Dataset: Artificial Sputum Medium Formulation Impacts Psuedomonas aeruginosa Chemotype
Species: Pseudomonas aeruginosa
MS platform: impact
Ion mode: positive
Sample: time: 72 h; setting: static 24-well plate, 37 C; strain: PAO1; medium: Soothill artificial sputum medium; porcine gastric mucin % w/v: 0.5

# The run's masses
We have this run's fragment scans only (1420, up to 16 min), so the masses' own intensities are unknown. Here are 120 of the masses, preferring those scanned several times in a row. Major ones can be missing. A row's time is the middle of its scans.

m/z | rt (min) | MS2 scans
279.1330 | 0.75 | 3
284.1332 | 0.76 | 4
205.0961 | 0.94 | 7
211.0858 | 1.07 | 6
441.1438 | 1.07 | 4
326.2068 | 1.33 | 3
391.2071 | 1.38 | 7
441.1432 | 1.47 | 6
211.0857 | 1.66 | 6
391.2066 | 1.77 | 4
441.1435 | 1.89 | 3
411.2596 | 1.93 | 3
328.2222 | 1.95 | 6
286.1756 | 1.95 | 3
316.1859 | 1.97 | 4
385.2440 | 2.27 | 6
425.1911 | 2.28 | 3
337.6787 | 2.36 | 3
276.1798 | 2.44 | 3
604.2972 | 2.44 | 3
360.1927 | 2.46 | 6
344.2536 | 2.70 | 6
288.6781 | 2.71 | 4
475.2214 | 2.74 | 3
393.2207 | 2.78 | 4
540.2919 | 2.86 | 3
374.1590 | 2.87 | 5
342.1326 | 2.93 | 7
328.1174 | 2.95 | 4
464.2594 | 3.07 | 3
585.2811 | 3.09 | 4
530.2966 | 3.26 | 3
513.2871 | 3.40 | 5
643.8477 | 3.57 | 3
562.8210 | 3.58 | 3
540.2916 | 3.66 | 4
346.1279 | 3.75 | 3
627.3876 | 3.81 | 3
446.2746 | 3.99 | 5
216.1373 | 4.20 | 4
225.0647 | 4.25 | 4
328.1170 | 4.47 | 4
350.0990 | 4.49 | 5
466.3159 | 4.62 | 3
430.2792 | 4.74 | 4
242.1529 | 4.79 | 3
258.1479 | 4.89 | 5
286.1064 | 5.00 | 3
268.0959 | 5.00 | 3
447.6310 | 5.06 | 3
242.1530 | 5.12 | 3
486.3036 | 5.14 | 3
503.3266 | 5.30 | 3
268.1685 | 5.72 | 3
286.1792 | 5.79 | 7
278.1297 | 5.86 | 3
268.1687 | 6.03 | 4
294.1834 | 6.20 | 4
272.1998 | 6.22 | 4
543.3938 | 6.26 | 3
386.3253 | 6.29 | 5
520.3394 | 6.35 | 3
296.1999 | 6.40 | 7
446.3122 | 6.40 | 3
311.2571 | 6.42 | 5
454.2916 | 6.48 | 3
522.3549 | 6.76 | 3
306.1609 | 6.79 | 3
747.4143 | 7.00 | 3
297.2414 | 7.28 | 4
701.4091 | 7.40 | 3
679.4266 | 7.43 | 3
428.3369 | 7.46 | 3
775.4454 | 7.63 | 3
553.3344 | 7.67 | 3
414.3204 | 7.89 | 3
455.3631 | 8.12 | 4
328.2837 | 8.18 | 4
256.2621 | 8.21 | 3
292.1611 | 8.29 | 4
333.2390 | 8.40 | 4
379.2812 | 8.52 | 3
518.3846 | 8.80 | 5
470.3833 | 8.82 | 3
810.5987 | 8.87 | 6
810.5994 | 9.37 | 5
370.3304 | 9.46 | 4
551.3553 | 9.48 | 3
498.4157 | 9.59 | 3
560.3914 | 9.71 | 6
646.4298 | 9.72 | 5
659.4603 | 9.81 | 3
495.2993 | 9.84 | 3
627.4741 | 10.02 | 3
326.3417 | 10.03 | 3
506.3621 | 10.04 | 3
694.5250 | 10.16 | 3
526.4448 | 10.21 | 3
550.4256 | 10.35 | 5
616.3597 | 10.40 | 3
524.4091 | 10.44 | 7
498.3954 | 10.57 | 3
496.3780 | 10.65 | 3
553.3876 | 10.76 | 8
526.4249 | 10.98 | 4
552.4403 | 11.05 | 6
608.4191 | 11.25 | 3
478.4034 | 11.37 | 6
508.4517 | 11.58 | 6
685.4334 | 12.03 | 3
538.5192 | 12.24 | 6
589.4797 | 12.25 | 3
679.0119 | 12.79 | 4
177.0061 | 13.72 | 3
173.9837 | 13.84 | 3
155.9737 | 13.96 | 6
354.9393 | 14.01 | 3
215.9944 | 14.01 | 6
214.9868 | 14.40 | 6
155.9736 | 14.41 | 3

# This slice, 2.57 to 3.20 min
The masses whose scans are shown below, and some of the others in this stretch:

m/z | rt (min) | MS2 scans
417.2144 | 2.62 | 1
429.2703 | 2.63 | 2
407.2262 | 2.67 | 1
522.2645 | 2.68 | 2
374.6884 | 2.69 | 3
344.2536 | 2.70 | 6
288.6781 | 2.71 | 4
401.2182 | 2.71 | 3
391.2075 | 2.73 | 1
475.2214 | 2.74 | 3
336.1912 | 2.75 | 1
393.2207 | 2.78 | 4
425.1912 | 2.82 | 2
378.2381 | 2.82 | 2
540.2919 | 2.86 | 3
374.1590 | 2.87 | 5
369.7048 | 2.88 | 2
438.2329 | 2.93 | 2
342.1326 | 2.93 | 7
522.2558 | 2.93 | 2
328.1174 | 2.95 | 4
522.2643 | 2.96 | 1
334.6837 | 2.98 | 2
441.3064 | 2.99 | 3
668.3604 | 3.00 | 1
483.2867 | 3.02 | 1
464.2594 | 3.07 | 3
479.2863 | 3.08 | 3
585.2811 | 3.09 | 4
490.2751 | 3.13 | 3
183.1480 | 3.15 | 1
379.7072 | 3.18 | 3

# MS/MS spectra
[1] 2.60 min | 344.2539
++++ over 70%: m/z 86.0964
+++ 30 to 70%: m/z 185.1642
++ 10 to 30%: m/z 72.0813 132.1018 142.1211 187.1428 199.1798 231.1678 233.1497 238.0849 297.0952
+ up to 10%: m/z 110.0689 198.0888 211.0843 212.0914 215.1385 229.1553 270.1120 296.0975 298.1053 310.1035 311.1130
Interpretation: Tentatively Val-Ile-Ile, CCC(C)C(NC(=O)C(NC(=O)C(N)C(C)C)C(C)CC)C(=O)O or a related isomer (C17H33N3O4, [M+H]+). Estimated probability 0.51.
Peaks:
  233.1497 C10H21N2O4+
  231.1678 C11H23N2O3+
  229.1553 C11H21N2O3+
  215.1385 C10H19N2O3+
  199.1798 C11H23N2O+
  187.1428 C9H19N2O2+
  185.1642 C10H21N2O+
  142.1211 C8H16NO+
  132.1018 C6H14NO2+
  86.0964 C5H12N+
  72.0813 C4H10N+

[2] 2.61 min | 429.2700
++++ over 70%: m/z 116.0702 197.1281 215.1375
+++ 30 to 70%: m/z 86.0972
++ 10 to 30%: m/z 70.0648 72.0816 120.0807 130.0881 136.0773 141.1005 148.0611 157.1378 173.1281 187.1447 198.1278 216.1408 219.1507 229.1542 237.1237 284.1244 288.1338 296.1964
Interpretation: Ion formula C20H37N4O6+; adduct and structure open. Estimated probability 0.92.
Peaks:
  296.1964 C15H26N3O3+
  288.1338 C17H20O4+•
  284.1244 C12H18N3O5+
  237.1237 C12H17N2O3+
  229.1542 C11H21N2O3+
  215.1375 C10H19N2O3+
  198.1278 C14H16N+
  197.1281 C10H17N2O2+
  187.1447 C9H19N2O2+
  173.1281 C8H17N2O2+
  148.0611 C5H10NO4+
  120.0807 C8H10N+
  116.0702 C5H10NO2+
  86.0972 C5H12N+
  72.0816 C4H10N+
  70.0648 C4H8N+

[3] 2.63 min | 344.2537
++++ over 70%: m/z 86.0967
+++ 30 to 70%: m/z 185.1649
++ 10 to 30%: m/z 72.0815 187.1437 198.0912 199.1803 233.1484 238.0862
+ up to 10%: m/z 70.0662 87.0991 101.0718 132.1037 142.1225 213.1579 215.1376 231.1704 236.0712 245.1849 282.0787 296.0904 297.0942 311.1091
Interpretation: Tentatively Val-Ile-Ile, CCC(C)C(NC(=O)C(NC(=O)C(N)C(C)C)C(C)CC)C(=O)O or a related isomer (C17H33N3O4, [M+H]+). Estimated probability 0.51.
Peaks:
  245.1849 C12H25N2O3+ (loss of C5H9NO)
  233.1484 C10H21N2O4+
  231.1704 C11H23N2O3+
  215.1376 C10H19N2O3+
  213.1579 C11H21N2O2+
  199.1803 C11H23N2O+
  187.1437 C9H19N2O2+
  185.1649 C10H21N2O+
  142.1225 C8H16NO+
  101.0718 C4H9N2O+
  86.0967 C5H12N+
  72.0815 C4H10N+

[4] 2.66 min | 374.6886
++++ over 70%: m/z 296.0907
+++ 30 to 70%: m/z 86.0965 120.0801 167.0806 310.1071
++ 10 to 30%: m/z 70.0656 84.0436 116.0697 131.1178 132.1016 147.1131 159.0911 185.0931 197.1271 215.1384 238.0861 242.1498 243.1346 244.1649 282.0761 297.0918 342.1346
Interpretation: By mass alone: 159.0911 C10H11N2+, 120.0801 C8H10N+, 116.0697 C5H10NO2+, 86.0965 C5H12N+, 84.0436 C4H6NO+, 70.0656 C4H8N+. Possible markers: 120.0801 (phenylalanine immonium), 86.0965 (leucine or isoleucine immonium), 84.0436 (glutamate or glutamine fragment). No formula scored well. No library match.

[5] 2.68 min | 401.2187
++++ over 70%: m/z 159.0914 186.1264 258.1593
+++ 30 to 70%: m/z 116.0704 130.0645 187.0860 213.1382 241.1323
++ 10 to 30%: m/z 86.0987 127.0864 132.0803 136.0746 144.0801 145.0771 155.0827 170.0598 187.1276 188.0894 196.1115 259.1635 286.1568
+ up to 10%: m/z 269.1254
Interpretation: Likely CC(C)C(NC(=O)C(N)Cc1c[nH]c2ccccc12)C(=O)N1CCCC1C(=O)O or a close isomer (C21H28N4O4, [M+H]+). Estimated probability 0.73. Likely class: Carboxylic acids and derivatives.
Peaks:
  286.1568 C18H22O3+•
  269.1254 C11H17N4O4+
  258.1593 C15H20N3O+
  241.1323 C15H17N2O+
  213.1382 C14H17N2+
  196.1115 C14H14N+
  187.0860 C11H11N2O+
  186.1264 C13H16N+
  170.0598 C11H8NO+
  159.0914 C10H11N2+
  144.0801 C10H10N+
  136.0746 C8H10NO+
  132.0803 C9H10N+
  130.0645 C9H8N+
  127.0864 C6H11N2O+
  116.0704 C5H10NO2+

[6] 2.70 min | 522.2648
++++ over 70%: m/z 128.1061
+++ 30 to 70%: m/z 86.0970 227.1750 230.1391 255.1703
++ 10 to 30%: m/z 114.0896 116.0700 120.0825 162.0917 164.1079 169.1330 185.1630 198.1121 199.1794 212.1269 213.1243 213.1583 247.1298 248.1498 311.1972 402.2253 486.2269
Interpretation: C22H40N3O11+; most likely C22H39N3O11 as [M+H]+. No structure assigned. Estimated probability 0.79.
Peaks:
  402.2253 C18H32N3O7+
  255.1703 C13H23N2O3+
  248.1498 C11H22NO5+
  247.1298 C10H19N2O5+
  230.1391 C11H20NO4+
  227.1750 C12H23N2O2+
  213.1583 C11H21N2O2+
  213.1243 C10H17N2O3+
  212.1269 C11H18NO3+
  199.1794 C11H23N2O+
  198.1121 C10H16NO3+
  185.1630 C10H21N2O+
  169.1330 C9H17N2O+
  162.0917 C10H12NO+
  128.1061 C7H14NO+
  116.0700 C5H10NO2+
  86.0970 C5H12N+

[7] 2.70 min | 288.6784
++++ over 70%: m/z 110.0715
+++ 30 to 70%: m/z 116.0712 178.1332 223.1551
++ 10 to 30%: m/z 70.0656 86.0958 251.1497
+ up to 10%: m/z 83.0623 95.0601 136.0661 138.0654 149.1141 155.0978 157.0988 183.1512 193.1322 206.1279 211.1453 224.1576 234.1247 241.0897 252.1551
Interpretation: By mass alone: 86.0958 C5H12N+, 70.0656 C4H8N+. No formula scored well. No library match.

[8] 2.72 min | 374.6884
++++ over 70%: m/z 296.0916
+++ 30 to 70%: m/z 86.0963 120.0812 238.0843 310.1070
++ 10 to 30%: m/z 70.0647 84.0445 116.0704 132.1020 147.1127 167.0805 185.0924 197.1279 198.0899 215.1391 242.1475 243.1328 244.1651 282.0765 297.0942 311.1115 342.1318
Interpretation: By mass alone: 120.0812 C8H10N+, 116.0704 C5H10NO2+, 86.0963 C5H12N+, 84.0445 C4H6NO+, 70.0647 C4H8N+. Possible markers: 120.0812 (phenylalanine immonium), 86.0963 (leucine or isoleucine immonium). No formula scored well. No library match.

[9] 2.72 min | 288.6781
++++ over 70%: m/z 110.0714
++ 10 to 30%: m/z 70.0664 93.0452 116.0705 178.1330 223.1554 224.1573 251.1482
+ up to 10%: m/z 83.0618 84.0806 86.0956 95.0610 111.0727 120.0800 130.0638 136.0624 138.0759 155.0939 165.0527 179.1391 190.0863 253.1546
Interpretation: By mass alone: 86.0956 C5H12N+. No formula scored well. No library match.

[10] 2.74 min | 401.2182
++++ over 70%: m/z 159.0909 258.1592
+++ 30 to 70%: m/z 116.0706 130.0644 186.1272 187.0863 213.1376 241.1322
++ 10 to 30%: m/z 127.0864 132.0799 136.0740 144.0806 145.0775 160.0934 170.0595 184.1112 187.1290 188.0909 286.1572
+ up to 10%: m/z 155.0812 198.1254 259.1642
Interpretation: Likely CC(C)C(NC(=O)C(N)Cc1c[nH]c2ccccc12)C(=O)N1CCCC1C(=O)O or a close isomer (C21H28N4O4, [M+H]+). Estimated probability 0.73. Likely class: Carboxylic acids and derivatives.
Peaks:
  286.1572 C18H22O3+•
  258.1592 C15H20N3O+
  241.1322 C15H17N2O+
  213.1376 C14H17N2+
  187.0863 C11H11N2O+
  186.1272 C13H16N+
  184.1112 C13H14N+
  170.0595 C11H8NO+
  159.0909 C10H11N2+
  155.0812 C7H11N2O2+
  144.0806 C10H10N+
  132.0799 C9H10N+
  130.0644 C9H8N+
  127.0864 C6H11N2O+
  116.0706 C5H10NO2+

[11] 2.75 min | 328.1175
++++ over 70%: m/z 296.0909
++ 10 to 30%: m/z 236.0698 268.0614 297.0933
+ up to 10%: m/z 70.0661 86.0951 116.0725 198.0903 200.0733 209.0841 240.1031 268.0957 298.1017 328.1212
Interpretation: Tentative composition C18H18NO5+. A better scan would help confirm this. Estimated probability 0.77.
Peaks:
  296.0909 C17H14NO4+ (loss of CH4O)
  268.0957 C16H14NO3+ (loss of C2H4O2)
  268.0614 C15H10NO4+ (loss of C3H8O)
  236.0698 C15H10NO2+ (loss of C3H8O3)
  198.0903 C13H12NO+

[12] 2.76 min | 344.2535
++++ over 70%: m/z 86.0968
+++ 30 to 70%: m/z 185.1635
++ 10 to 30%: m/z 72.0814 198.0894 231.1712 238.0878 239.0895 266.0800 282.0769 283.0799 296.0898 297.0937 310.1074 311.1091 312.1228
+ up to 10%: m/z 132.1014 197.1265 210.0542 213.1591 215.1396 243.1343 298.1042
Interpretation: Tentatively Val-Ile-Ile, CCC(C)C(NC(=O)C(NC(=O)C(N)C(C)C)C(C)CC)C(=O)O or a related isomer (C17H33N3O4, [M+H]+). Estimated probability 0.51.
Peaks:
  243.1343 C11H19N2O4+
  231.1712 C11H23N2O3+
  215.1396 C10H19N2O3+
  213.1591 C11H21N2O2+
  198.0894 C10H14O4+•
  197.1265 C10H17N2O2+
  185.1635 C10H21N2O+
  132.1014 C6H14NO2+
  86.0968 C5H12N+
  72.0814 C4H10N+

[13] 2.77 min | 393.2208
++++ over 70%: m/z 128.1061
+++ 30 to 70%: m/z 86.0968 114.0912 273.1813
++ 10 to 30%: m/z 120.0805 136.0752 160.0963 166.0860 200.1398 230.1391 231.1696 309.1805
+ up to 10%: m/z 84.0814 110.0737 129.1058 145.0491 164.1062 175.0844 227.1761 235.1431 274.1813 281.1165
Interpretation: Tentative composition C17H33N2O8+. Estimated probability 0.68.
Peaks:
  309.1805 C16H25N2O4+
  273.1813 C13H25N2O4+
  231.1696 C11H23N2O3+
  230.1391 C11H20NO4+
  227.1761 C12H23N2O2+
  166.0860 C9H12NO2+
  164.1062 C10H14NO+
  160.0963 C7H14NO3+
  145.0491 C6H9O4+
  136.0752 C8H10NO+
  128.1061 C7H14NO+
  120.0805 C8H10N+
  114.0912 C6H12NO+
  86.0968 C5H12N+
  84.0814 C5H10N+

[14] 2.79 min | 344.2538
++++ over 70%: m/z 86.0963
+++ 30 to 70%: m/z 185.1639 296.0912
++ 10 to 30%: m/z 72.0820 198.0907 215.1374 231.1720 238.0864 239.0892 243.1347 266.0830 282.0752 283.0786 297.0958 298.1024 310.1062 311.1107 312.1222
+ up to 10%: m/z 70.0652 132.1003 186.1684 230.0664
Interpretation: Tentative composition C17H34N3O4+. A better scan would help confirm this.

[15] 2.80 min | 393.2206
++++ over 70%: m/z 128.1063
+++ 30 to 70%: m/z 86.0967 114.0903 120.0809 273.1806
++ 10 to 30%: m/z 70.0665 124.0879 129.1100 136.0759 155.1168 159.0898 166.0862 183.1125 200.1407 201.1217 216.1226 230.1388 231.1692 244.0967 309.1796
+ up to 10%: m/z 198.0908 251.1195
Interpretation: C17H33N2O8+; most likely C17H32N2O8 as [M+H]+. No structure assigned. A better scan would help confirm this. Estimated probability 0.80.
Peaks:
  309.1796 C16H25N2O4+
  273.1806 C13H25N2O4+
  231.1692 C11H23N2O3+
  230.1388 C11H20NO4+
  216.1226 C10H18NO4+
  201.1217 C9H17N2O3+
  198.0908 C13H12NO+
  183.1125 C9H15N2O2+
  166.0862 C9H12NO2+
  155.1168 C8H15N2O+
  136.0759 C8H10NO+
  128.1063 C7H14NO+
  120.0809 C8H10N+
  114.0903 C6H12NO+
  86.0967 C5H12N+

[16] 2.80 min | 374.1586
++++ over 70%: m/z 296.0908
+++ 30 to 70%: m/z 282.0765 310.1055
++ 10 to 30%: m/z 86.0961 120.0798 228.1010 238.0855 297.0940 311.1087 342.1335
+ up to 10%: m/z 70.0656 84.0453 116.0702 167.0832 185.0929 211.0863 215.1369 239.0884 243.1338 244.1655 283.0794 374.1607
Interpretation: Tentative composition C20H24NO6+. A better scan would help confirm this. Estimated probability 0.84.
Chance of each structure for C20H23NO6 [M+H]+:
  COCOc1c(OC)ccc2[nH]c(-c3cc(OC)c(OC)c(OC)c3)cc12, p=11%
  COCOc1c(OC)ccc2cc(-c3cc(OC)c(OC)c(OC)c3)[nH]c12, p=7%
  COC(=O)C1=C(C)N(C)C(C)=C(C(=O)OC)C1c1ccc(C(=O)OC)cc1, p=5%
  something else, p=77%
Peaks:
  374.1607 precursor
  342.1335 C19H20NO5+ (loss of CH4O)
  310.1055 C18H16NO4+
  296.0908 C17H14NO4+
  238.0855 C15H12NO2+
  228.1010 C14H14NO2+
  120.0798 C8H10N+
  116.0702 C5H10NO2+
  86.0961 C5H12N+
  84.0453 C4H6NO+
  70.0656 C4H8N+

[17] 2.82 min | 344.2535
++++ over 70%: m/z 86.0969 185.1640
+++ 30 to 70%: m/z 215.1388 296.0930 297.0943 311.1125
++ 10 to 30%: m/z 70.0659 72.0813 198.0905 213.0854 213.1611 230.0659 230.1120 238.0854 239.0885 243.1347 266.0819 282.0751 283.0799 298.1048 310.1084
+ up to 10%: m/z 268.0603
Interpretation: Tentative composition C17H34N3O4+.

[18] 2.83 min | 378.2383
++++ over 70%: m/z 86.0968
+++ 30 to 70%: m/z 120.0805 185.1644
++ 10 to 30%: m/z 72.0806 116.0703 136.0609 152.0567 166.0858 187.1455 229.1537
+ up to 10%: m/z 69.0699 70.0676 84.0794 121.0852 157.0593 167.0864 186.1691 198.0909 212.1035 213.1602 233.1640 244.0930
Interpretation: Tentatively Leu-Val-Phe, CC(C)CC(N)C(=O)NC(C(=O)NC(Cc1ccccc1)C(=O)O)C(C)C or a related isomer (C20H31N3O4, [M+H]+). Estimated probability 0.51.
Peaks:
  233.1640 C14H21N2O+
  229.1537 C11H21N2O3+
  213.1602 C11H21N2O2+
  198.0909 C13H12NO+
  185.1644 C10H21N2O+
  166.0858 C9H12NO2+
  157.0593 C6H9N2O3+
  152.0567 C7H8N2O2+•
  136.0609 C4H10NO4+
  120.0805 C8H10N+
  116.0703 C5H10NO2+
  86.0968 C5H12N+
  84.0794 C5H10N+
  72.0806 C4H10N+
  69.0699 C5H9+

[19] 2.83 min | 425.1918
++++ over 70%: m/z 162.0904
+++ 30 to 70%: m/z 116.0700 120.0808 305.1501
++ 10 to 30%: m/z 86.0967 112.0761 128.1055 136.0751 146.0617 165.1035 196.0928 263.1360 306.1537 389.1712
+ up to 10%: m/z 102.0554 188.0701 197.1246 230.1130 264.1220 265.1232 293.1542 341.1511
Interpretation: C20H29N2O8+; most likely C20H28N2O8 as [M+H]+. No structure assigned. Estimated probability 0.86. Likely class: Carboxylic acids and derivatives.
Peaks:
  389.1712 C20H25N2O6+ (loss of 2 H2O)
  341.1511 C19H21N2O4+
  305.1501 C16H21N2O4+
  265.1232 C18H17O2+
  264.1220 C14H18NO4+
  188.0701 C11H10NO2+
  162.0904 C10H12NO+
  136.0751 C8H10NO+
  128.1055 C7H14NO+
  120.0808 C8H10N+
  116.0700 C5H10NO2+
  112.0761 C6H10NO+
  102.0554 C4H8NO2+
  86.0967 C5H12N+

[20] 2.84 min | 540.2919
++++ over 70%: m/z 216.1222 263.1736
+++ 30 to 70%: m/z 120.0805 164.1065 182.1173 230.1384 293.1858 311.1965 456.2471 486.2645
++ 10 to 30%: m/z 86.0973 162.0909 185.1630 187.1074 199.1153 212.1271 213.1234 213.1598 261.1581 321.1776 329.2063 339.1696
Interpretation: By mass alone: 120.0805 C8H10N+, 86.0973 C5H12N+. Possible markers: 120.0805 (phenylalanine immonium), 86.0973 (leucine or isoleucine immonium). No formula scored well. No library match.

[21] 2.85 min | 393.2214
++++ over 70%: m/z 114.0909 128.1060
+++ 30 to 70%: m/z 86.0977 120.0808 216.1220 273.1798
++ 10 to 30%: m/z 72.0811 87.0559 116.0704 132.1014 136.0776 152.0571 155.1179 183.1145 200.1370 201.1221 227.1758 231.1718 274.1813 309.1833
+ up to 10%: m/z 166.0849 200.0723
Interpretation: C17H33N2O8+; most likely C17H32N2O8 as [M+H]+. No structure assigned. A better scan would help confirm this. Estimated probability 0.80.
Peaks:
  273.1798 C13H25N2O4+
  231.1718 C16H23O+
  227.1758 C12H23N2O2+
  216.1220 C10H18NO4+
  201.1221 C9H17N2O3+
  166.0849 C9H12NO2+
  155.1179 C8H15N2O+
  152.0571 C7H8N2O2+•
  132.1014 C6H14NO2+
  128.1060 C7H14NO+
  120.0808 C8H10N+
  116.0704 C5H10NO2+
  114.0909 C6H12NO+
  87.0559 C3H7N2O+
  72.0811 C4H10N+

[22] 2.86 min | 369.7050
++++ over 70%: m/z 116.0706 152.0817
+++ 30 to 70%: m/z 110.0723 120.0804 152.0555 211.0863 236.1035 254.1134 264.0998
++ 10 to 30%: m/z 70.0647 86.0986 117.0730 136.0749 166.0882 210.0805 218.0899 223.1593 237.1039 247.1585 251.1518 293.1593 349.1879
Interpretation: By mass alone: 120.0804 C8H10N+, 116.0706 C5H10NO2+, 70.0647 C4H8N+. Possible markers: 120.0804 (phenylalanine immonium), 70.0647 (proline immonium). No formula scored well. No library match.

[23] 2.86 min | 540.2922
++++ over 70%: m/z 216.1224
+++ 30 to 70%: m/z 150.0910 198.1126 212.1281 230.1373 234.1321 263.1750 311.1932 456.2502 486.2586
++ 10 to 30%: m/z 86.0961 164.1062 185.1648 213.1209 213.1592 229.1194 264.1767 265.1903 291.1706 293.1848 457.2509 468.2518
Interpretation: Neutral losses: 3 H2O to 486.2586. By mass alone: 86.0961 C5H12N+. Possible markers: 86.0961 (leucine or isoleucine immonium). No formula scored well. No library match.

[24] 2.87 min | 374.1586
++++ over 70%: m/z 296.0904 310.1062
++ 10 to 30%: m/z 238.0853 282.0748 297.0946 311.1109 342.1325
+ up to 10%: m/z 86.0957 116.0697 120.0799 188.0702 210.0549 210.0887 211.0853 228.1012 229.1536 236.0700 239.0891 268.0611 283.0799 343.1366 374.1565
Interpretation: C20H24NO6+; most likely C20H23NO6 as [M+H]+. No structure assigned. Estimated probability 0.92.
Peaks:
  374.1565 precursor
  342.1325 C19H20NO5+ (loss of CH4O)
  310.1062 C18H16NO4+
  296.0904 C17H14NO4+
  238.0853 C15H12NO2+
  228.1012 C14H14NO2+
  210.0549 C13H8NO2+
  120.0799 C8H10N+
  116.0697 C5H10NO2+
  86.0957 C5H12N+

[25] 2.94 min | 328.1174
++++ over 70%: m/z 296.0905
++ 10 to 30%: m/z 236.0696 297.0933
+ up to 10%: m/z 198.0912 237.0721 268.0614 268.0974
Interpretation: Tentative composition C18H18NO5+. A better scan would help confirm this. Estimated probability 0.75.
Peaks:
  296.0905 C17H14NO4+ (loss of CH4O)
  268.0614 C15H10NO4+ (loss of C3H8O)
  236.0696 C15H10NO2+ (loss of C3H8O3)

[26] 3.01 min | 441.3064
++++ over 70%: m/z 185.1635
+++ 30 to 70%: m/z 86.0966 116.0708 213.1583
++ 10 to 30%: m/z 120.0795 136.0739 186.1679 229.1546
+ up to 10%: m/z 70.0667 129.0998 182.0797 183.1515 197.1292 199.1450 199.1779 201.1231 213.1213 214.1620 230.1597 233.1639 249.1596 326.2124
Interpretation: C22H41N4O5+; most likely C22H40N4O5 as [M+H]+. No structure assigned. Estimated probability 0.95.
Peaks:
  249.1596 C14H21N2O2+
  233.1639 C14H21N2O+
  229.1546 C11H21N2O3+
  213.1583 C11H21N2O2+
  201.1231 C9H17N2O3+
  197.1292 C10H17N2O2+
  185.1635 C10H21N2O+
  182.0797 C9H12NO3+
  136.0739 C6H8N4+•
  120.0795 C8H10N+
  116.0708 C5H10NO2+
  86.0966 C5H12N+

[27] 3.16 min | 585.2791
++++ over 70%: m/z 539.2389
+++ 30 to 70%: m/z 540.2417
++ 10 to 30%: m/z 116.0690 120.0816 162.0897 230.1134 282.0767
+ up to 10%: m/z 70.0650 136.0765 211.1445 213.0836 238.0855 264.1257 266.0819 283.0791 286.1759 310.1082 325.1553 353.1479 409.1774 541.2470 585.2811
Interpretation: Neutral losses: C2H6O to 539.2389. By mass alone: 136.0765 C8H10NO+, 120.0816 C8H10N+. No formula scored well. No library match.

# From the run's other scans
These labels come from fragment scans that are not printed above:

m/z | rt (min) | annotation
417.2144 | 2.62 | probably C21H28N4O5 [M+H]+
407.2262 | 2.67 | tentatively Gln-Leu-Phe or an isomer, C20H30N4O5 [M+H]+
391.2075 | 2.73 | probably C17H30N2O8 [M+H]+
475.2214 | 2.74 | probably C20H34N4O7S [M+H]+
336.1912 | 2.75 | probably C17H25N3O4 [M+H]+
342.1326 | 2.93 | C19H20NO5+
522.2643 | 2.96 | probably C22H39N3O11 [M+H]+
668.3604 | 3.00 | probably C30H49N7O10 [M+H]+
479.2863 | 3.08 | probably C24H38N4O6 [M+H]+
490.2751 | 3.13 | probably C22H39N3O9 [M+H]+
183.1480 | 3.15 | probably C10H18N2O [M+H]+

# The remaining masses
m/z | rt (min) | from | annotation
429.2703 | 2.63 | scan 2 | C20H37N4O6+
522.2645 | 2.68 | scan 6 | probably C22H39N3O11 [M+H]+
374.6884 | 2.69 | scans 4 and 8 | not assigned
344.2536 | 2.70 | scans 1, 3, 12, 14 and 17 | tentatively Val-Ile-Ile or an isomer, C17H33N3O4 [M+H]+
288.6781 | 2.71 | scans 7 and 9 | not assigned
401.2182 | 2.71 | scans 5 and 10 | likely CC(C)C(NC(=O)C(N)Cc1c[nH]c2ccccc12)C(=O)N1CCCC1C(=O)O or an isomer, C21H28N4O4 [M+H]+
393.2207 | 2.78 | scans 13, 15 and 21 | probably C17H32N2O8 [M+H]+
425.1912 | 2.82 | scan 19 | probably C20H28N2O8 [M+H]+
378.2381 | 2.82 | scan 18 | tentatively Leu-Val-Phe or an isomer, C20H31N3O4 [M+H]+
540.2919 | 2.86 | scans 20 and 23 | not assigned
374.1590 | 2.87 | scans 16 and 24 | probably C20H23NO6 [M+H]+
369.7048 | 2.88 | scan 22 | not assigned
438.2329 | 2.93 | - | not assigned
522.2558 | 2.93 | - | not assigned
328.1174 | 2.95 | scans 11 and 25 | tentatively C18H18NO5+
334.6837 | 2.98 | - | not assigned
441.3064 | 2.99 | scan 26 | probably C22H40N4O5 [M+H]+
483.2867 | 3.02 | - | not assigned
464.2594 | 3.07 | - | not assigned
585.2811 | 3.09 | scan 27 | not assigned
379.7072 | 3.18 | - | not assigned